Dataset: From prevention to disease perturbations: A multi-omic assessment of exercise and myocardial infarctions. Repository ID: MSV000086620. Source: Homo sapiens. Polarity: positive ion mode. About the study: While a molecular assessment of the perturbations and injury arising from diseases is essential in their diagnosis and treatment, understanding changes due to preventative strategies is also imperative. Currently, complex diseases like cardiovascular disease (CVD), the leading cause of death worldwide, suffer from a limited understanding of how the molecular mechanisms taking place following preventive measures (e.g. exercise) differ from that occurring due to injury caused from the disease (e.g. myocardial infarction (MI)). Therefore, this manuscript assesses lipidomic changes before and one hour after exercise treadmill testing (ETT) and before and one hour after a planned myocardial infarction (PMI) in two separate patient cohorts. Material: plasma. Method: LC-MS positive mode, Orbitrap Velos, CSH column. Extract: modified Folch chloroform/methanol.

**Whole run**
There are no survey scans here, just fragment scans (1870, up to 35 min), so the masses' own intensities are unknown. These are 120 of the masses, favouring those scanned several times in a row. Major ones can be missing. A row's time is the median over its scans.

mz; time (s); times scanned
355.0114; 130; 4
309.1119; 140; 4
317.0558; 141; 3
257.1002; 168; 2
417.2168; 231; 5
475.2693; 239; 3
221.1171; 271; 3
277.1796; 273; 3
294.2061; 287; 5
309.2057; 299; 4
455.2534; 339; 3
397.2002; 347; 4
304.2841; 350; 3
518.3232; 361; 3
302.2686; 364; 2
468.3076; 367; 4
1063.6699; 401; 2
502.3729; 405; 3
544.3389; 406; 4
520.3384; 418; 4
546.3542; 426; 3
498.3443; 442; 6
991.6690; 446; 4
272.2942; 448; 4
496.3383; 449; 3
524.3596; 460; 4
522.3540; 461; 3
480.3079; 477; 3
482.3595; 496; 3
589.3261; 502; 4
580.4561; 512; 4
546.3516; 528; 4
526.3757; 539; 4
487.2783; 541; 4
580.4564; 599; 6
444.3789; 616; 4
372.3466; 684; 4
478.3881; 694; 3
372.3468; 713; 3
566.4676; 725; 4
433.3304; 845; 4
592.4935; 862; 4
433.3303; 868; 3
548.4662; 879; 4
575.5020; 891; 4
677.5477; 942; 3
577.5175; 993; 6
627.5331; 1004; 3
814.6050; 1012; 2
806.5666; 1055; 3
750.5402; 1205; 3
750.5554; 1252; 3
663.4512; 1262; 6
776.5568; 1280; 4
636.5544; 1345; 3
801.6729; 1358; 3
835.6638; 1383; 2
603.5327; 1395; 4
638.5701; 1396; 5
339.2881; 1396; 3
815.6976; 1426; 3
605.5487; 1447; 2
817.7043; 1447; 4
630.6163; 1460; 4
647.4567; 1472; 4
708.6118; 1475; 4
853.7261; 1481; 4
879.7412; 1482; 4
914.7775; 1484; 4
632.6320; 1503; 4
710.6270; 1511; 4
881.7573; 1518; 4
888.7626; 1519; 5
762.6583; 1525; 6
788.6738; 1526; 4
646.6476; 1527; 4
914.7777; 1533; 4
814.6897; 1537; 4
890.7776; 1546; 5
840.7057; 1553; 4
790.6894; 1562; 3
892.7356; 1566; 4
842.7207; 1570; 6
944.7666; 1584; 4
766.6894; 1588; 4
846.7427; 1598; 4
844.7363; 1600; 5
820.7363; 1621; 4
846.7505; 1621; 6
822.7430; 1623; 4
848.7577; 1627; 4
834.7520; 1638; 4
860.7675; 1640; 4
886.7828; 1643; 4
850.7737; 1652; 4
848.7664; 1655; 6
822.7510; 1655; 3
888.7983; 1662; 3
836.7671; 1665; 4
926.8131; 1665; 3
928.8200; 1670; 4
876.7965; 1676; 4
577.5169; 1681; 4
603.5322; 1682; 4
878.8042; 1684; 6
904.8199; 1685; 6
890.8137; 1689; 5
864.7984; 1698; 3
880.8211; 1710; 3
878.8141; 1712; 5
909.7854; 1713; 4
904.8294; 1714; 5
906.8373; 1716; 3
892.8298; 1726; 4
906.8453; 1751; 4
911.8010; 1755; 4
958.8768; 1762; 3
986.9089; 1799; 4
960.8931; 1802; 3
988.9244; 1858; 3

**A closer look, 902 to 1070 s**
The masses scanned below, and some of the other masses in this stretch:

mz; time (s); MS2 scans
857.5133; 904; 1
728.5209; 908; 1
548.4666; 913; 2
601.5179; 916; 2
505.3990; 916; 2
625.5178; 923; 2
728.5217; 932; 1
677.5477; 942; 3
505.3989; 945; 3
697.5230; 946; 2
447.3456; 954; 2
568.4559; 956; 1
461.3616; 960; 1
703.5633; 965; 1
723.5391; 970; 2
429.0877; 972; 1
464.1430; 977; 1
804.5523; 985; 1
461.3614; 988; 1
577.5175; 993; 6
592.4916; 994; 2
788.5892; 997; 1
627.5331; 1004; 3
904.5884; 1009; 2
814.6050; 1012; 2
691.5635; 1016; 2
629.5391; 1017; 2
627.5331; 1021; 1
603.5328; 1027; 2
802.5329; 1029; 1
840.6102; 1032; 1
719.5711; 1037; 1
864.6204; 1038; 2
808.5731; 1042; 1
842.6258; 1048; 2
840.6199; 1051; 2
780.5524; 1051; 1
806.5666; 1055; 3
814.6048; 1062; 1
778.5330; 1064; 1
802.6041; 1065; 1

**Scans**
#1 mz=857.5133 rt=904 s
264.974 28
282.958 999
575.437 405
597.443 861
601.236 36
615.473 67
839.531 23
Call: Ion formula probably C43H79NaO13P+. This scan alone may not settle the call.

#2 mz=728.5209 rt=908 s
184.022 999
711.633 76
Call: Tentative formulas, best first: C40H75NO8P+, score 0.48. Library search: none.

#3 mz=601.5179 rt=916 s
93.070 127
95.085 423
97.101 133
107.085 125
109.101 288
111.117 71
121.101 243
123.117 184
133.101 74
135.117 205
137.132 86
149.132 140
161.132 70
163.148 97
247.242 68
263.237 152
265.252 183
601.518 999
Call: Likely formula C39H70O5 ([M+H-H2O]+, ion C39H69O4+).
Assigned peaks: 601.518: C39H69O4+ (precursor); 265.252: C18H33O+; 263.237: C18H31O+; 247.242: C18H31+; 163.148: C12H19+; 161.132: C12H17+; 149.132: C11H17+; 137.132: C10H17+; 135.117: C10H15+; 133.101: C10H13+; 123.117: C9H15+; 121.101: C9H13+; 111.117: C8H15+; 109.101: C8H13+; 107.085: C8H11+; 97.101: C7H13+; 95.085: C7H11+; 93.070: C7H9+

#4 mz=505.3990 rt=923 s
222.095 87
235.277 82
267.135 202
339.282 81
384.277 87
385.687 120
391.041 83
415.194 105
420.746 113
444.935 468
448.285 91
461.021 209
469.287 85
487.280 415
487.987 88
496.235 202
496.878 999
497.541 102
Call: Likely siloxane background ion. This scan alone may not settle the call.

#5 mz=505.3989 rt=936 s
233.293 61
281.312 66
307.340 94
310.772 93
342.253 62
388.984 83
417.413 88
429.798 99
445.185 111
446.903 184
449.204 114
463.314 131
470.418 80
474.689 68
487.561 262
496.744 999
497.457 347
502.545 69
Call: Likely siloxane background ion. This scan alone may not settle the call.

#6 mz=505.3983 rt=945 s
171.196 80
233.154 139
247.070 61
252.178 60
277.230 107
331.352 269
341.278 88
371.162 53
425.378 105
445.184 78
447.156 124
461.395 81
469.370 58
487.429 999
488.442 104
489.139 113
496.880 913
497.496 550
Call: Likely siloxane background ion. This scan alone may not settle the call.

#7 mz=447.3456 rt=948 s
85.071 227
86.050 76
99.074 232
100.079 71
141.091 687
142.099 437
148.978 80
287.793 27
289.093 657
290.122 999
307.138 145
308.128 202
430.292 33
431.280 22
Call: Ion formula probably C28H47O4+. This scan alone may not settle the call. Some main peaks are unassigned, so the spectrum may be mixed.

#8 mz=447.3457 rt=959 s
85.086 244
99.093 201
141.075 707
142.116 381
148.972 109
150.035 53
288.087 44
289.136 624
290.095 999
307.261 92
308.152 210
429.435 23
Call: Ion formula probably C28H47O4+. This scan alone may not settle the call. Some main peaks are unassigned, so the spectrum may be mixed.

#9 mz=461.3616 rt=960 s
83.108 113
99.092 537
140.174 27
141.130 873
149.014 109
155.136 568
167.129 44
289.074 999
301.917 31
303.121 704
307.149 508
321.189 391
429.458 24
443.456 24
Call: Composition C29H49O4+; not identified further. This scan alone may not settle the call. Some main peaks are unassigned, so the spectrum may be mixed.

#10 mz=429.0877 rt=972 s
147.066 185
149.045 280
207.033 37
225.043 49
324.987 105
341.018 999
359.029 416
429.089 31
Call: Likely siloxane background ion.

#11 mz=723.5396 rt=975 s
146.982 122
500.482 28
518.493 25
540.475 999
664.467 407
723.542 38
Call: Tentatively the lipid SM 34:2;O2 (C39H77N2O6P, [M+Na]+).
Assigned peaks: 723.542: C39H77N2NaO6P+ (precursor); 664.467: C36H68NNaO6P+ loss of C3H9N; 146.982: C2H5NaO4P+

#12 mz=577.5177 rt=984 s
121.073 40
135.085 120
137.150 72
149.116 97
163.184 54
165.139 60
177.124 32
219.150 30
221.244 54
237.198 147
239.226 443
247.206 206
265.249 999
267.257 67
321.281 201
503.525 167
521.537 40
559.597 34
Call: Composition C37H69O4+; not identified further. This scan alone may not settle the call.

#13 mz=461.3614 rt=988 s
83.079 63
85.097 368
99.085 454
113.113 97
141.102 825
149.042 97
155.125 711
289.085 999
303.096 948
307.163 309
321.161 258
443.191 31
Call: Composition C29H49O4+; not identified further. This scan alone may not settle the call. Some main peaks are unassigned, so the spectrum may be mixed.

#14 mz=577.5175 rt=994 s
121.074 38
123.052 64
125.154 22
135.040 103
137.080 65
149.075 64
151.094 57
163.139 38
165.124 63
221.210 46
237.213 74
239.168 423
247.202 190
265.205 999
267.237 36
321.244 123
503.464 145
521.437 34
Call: Ion formula probably C37H69O4+. This scan alone may not settle the call. Some main peaks are unassigned, so the spectrum may be mixed.

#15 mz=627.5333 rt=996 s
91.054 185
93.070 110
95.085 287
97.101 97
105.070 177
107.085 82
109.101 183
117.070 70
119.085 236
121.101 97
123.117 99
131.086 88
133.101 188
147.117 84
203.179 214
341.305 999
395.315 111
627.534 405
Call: Ion formula probably C41H71O4+.
Assigned peaks: 627.534: C41H71O4+ (precursor); 395.315: C24H43O4+; 341.305: C21H41O3+; 203.179: C15H23+; 147.117: C11H15+; 133.101: C10H13+; 131.086: C10H11+; 123.117: C9H15+; 121.101: C9H13+; 119.085: C9H11+; 117.070: C9H9+; 109.101: C8H13+; 107.085: C8H11+; 105.070: C8H9+; 97.101: C7H13+; 95.085: C7H11+; 93.070: C7H9+; 91.054: C7H7+

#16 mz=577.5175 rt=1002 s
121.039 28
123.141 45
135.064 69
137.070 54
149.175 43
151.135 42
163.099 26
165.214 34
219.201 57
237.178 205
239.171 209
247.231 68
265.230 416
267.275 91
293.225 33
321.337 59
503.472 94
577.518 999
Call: Composition C37H69O4+; not identified further. This scan alone may not settle the call.

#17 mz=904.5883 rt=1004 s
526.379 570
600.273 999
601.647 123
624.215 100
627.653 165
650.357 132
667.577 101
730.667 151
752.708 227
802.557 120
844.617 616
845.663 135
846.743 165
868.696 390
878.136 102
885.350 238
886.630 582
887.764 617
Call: Ion formula probably C47H87NO13P+.

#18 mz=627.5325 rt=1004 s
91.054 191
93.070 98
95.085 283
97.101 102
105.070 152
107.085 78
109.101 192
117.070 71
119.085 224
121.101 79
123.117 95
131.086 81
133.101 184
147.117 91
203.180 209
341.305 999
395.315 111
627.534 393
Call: Ion formula probably C41H71O4+.
Assigned peaks: 627.534: C41H71O4+ (precursor); 395.315: C24H43O4+; 341.305: C21H41O3+; 203.180: C15H23+; 147.117: C11H15+; 133.101: C10H13+; 131.086: C10H11+; 123.117: C9H15+; 121.101: C9H13+; 119.085: C9H11+; 117.070: C9H9+; 109.101: C8H13+; 107.085: C8H11+; 105.070: C8H9+; 97.101: C7H13+; 95.085: C7H11+; 93.070: C7H9+; 91.054: C7H7+

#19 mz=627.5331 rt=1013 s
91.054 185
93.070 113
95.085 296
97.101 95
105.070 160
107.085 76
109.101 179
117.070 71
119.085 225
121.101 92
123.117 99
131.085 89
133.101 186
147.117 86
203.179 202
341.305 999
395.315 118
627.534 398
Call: Ion formula probably C41H71O4+.
Assigned peaks: 627.534: C41H71O4+ (precursor); 395.315: C24H43O4+; 341.305: C21H41O3+; 203.179: C15H23+; 147.117: C11H15+; 133.101: C10H13+; 131.085: C10H11+; 123.117: C9H15+; 121.101: C9H13+; 119.085: C9H11+; 117.070: C9H9+; 109.101: C8H13+; 107.085: C8H11+; 105.070: C8H9+; 97.101: C7H13+; 95.085: C7H11+; 93.070: C7H9+; 91.054: C7H7+

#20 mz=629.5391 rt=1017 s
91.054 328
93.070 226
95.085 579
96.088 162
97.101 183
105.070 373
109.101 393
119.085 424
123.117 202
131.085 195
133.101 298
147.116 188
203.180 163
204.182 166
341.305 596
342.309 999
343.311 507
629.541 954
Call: Ion formula probably C41H71O4+. Class: Glycerolipids. The selected precursor is its M+2 isotope peak.

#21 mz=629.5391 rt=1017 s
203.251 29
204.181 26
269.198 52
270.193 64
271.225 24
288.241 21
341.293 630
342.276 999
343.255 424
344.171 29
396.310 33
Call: Ion formula probably C41H71O4+. The selected precursor is its M+2 isotope peak.

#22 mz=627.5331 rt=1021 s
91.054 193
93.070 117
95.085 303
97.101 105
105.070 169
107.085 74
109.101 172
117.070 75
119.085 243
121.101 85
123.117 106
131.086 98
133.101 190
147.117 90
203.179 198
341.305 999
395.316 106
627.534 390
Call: Ion formula probably C41H71O4+.
Assigned peaks: 627.534: C41H71O4+ (precursor); 395.316: C24H43O4+; 341.305: C21H41O3+; 203.179: C15H23+; 147.117: C11H15+; 133.101: C10H13+; 131.086: C10H11+; 123.117: C9H15+; 121.101: C9H13+; 119.085: C9H11+; 117.070: C9H9+; 109.101: C8H13+; 107.085: C8H11+; 105.070: C8H9+; 97.101: C7H13+; 95.085: C7H11+; 93.070: C7H9+; 91.054: C7H7+

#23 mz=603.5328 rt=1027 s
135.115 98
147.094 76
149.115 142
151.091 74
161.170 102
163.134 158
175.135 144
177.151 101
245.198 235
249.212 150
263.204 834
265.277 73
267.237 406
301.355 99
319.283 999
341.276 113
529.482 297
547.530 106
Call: Ion formula probably C39H71O4+. This scan alone may not settle the call.

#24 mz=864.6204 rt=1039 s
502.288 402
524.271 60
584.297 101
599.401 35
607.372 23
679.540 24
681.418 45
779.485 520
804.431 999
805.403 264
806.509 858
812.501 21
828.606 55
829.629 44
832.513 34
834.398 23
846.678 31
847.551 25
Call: Ion formula probably C46H90NO11S+. This scan alone may not settle the call. Some main peaks are unassigned, so the spectrum may be mixed.

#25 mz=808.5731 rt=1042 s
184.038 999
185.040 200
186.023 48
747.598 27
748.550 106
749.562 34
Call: Tentatively the lipid PC 38:6 (C46H80NO8P, [M+H]+). The selected precursor is its M+2 isotope peak.

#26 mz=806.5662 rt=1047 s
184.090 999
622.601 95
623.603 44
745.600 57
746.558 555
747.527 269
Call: Ion formula probably C46H81NO8P+. This scan alone may not settle the call.

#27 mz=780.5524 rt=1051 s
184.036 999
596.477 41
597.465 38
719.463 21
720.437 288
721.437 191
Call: Ion formula probably C44H79NO8P+. Class: Glycerophospholipids.
Assigned peaks: 184.036: C8H8O5+•

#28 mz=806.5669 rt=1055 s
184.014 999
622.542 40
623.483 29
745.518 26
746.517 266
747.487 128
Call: Ion formula probably C46H81NO8P+. This scan alone may not settle the call.

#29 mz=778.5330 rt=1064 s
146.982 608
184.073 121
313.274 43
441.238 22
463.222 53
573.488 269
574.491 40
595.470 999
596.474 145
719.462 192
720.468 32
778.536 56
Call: Ion formula probably C42H78NNaO8P+. Class: Glycerophospholipids.
Assigned peaks: 778.536: C42H78NNaO8P+ (precursor); 719.462: C39H69NaO8P+ loss of C3H9N; 573.488: C37H65O4+; 463.222: C23H37NaO6P+; 313.274: C19H37O3+; 146.982: C2H5NaO4P+

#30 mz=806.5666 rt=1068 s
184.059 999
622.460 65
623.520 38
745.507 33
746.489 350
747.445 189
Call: Likely formula C46H80NO8P ([M+H]+, ion C46H81NO8P+). This scan alone may not settle the call.
Assigned peaks: 746.489: C43H71O8P+•; 622.460: C36H65NO5P+; 184.059: C8H10NO4+

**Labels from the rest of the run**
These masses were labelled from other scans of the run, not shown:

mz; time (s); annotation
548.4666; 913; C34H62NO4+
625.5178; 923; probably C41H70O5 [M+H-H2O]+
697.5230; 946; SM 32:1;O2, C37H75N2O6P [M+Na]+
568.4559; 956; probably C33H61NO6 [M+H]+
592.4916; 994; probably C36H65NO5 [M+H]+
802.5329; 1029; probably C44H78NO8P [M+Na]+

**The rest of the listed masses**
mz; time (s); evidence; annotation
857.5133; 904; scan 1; tentatively C43H79NaO13P+
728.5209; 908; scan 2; unknown
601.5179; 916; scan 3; probably C39H70O5 [M+H-H2O]+
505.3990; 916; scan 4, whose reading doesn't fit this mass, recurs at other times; unknown (perhaps background, or a peak's tail)
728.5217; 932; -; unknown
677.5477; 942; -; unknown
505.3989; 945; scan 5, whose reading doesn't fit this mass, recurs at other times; unknown (perhaps background, or a peak's tail)
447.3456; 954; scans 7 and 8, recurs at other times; tentatively C28H47O4+ (the spectrum may be mixed) (perhaps background, or a peak's tail)
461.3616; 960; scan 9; probably C29H49O4+ (the spectrum may be mixed)
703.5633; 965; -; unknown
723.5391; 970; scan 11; tentatively SM 34:2;O2, C39H77N2O6P [M+Na]+
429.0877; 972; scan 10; probably a siloxane background ion
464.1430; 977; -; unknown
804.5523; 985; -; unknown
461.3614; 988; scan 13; probably C29H49O4+ (the spectrum may be mixed)
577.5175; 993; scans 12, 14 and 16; probably C37H69O4+
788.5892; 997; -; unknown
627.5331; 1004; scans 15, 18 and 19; tentatively C41H71O4+
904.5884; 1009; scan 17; tentatively C47H87NO13P+
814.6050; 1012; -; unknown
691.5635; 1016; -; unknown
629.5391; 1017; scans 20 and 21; perhaps an isotope peak of C41H71O4+
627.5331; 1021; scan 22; tentatively C41H71O4+
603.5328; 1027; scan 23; tentatively C39H71O4+
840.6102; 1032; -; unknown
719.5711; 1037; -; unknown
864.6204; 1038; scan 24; tentatively C46H90NO11S+ (the spectrum may be mixed)
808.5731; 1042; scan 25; perhaps an isotope peak of C46H81NO8P+
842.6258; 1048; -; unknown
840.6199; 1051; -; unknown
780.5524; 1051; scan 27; tentatively C44H79NO8P+
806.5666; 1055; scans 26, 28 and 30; probably C46H80NO8P [M+H]+
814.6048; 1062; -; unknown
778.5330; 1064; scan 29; tentatively C42H78NNaO8P+
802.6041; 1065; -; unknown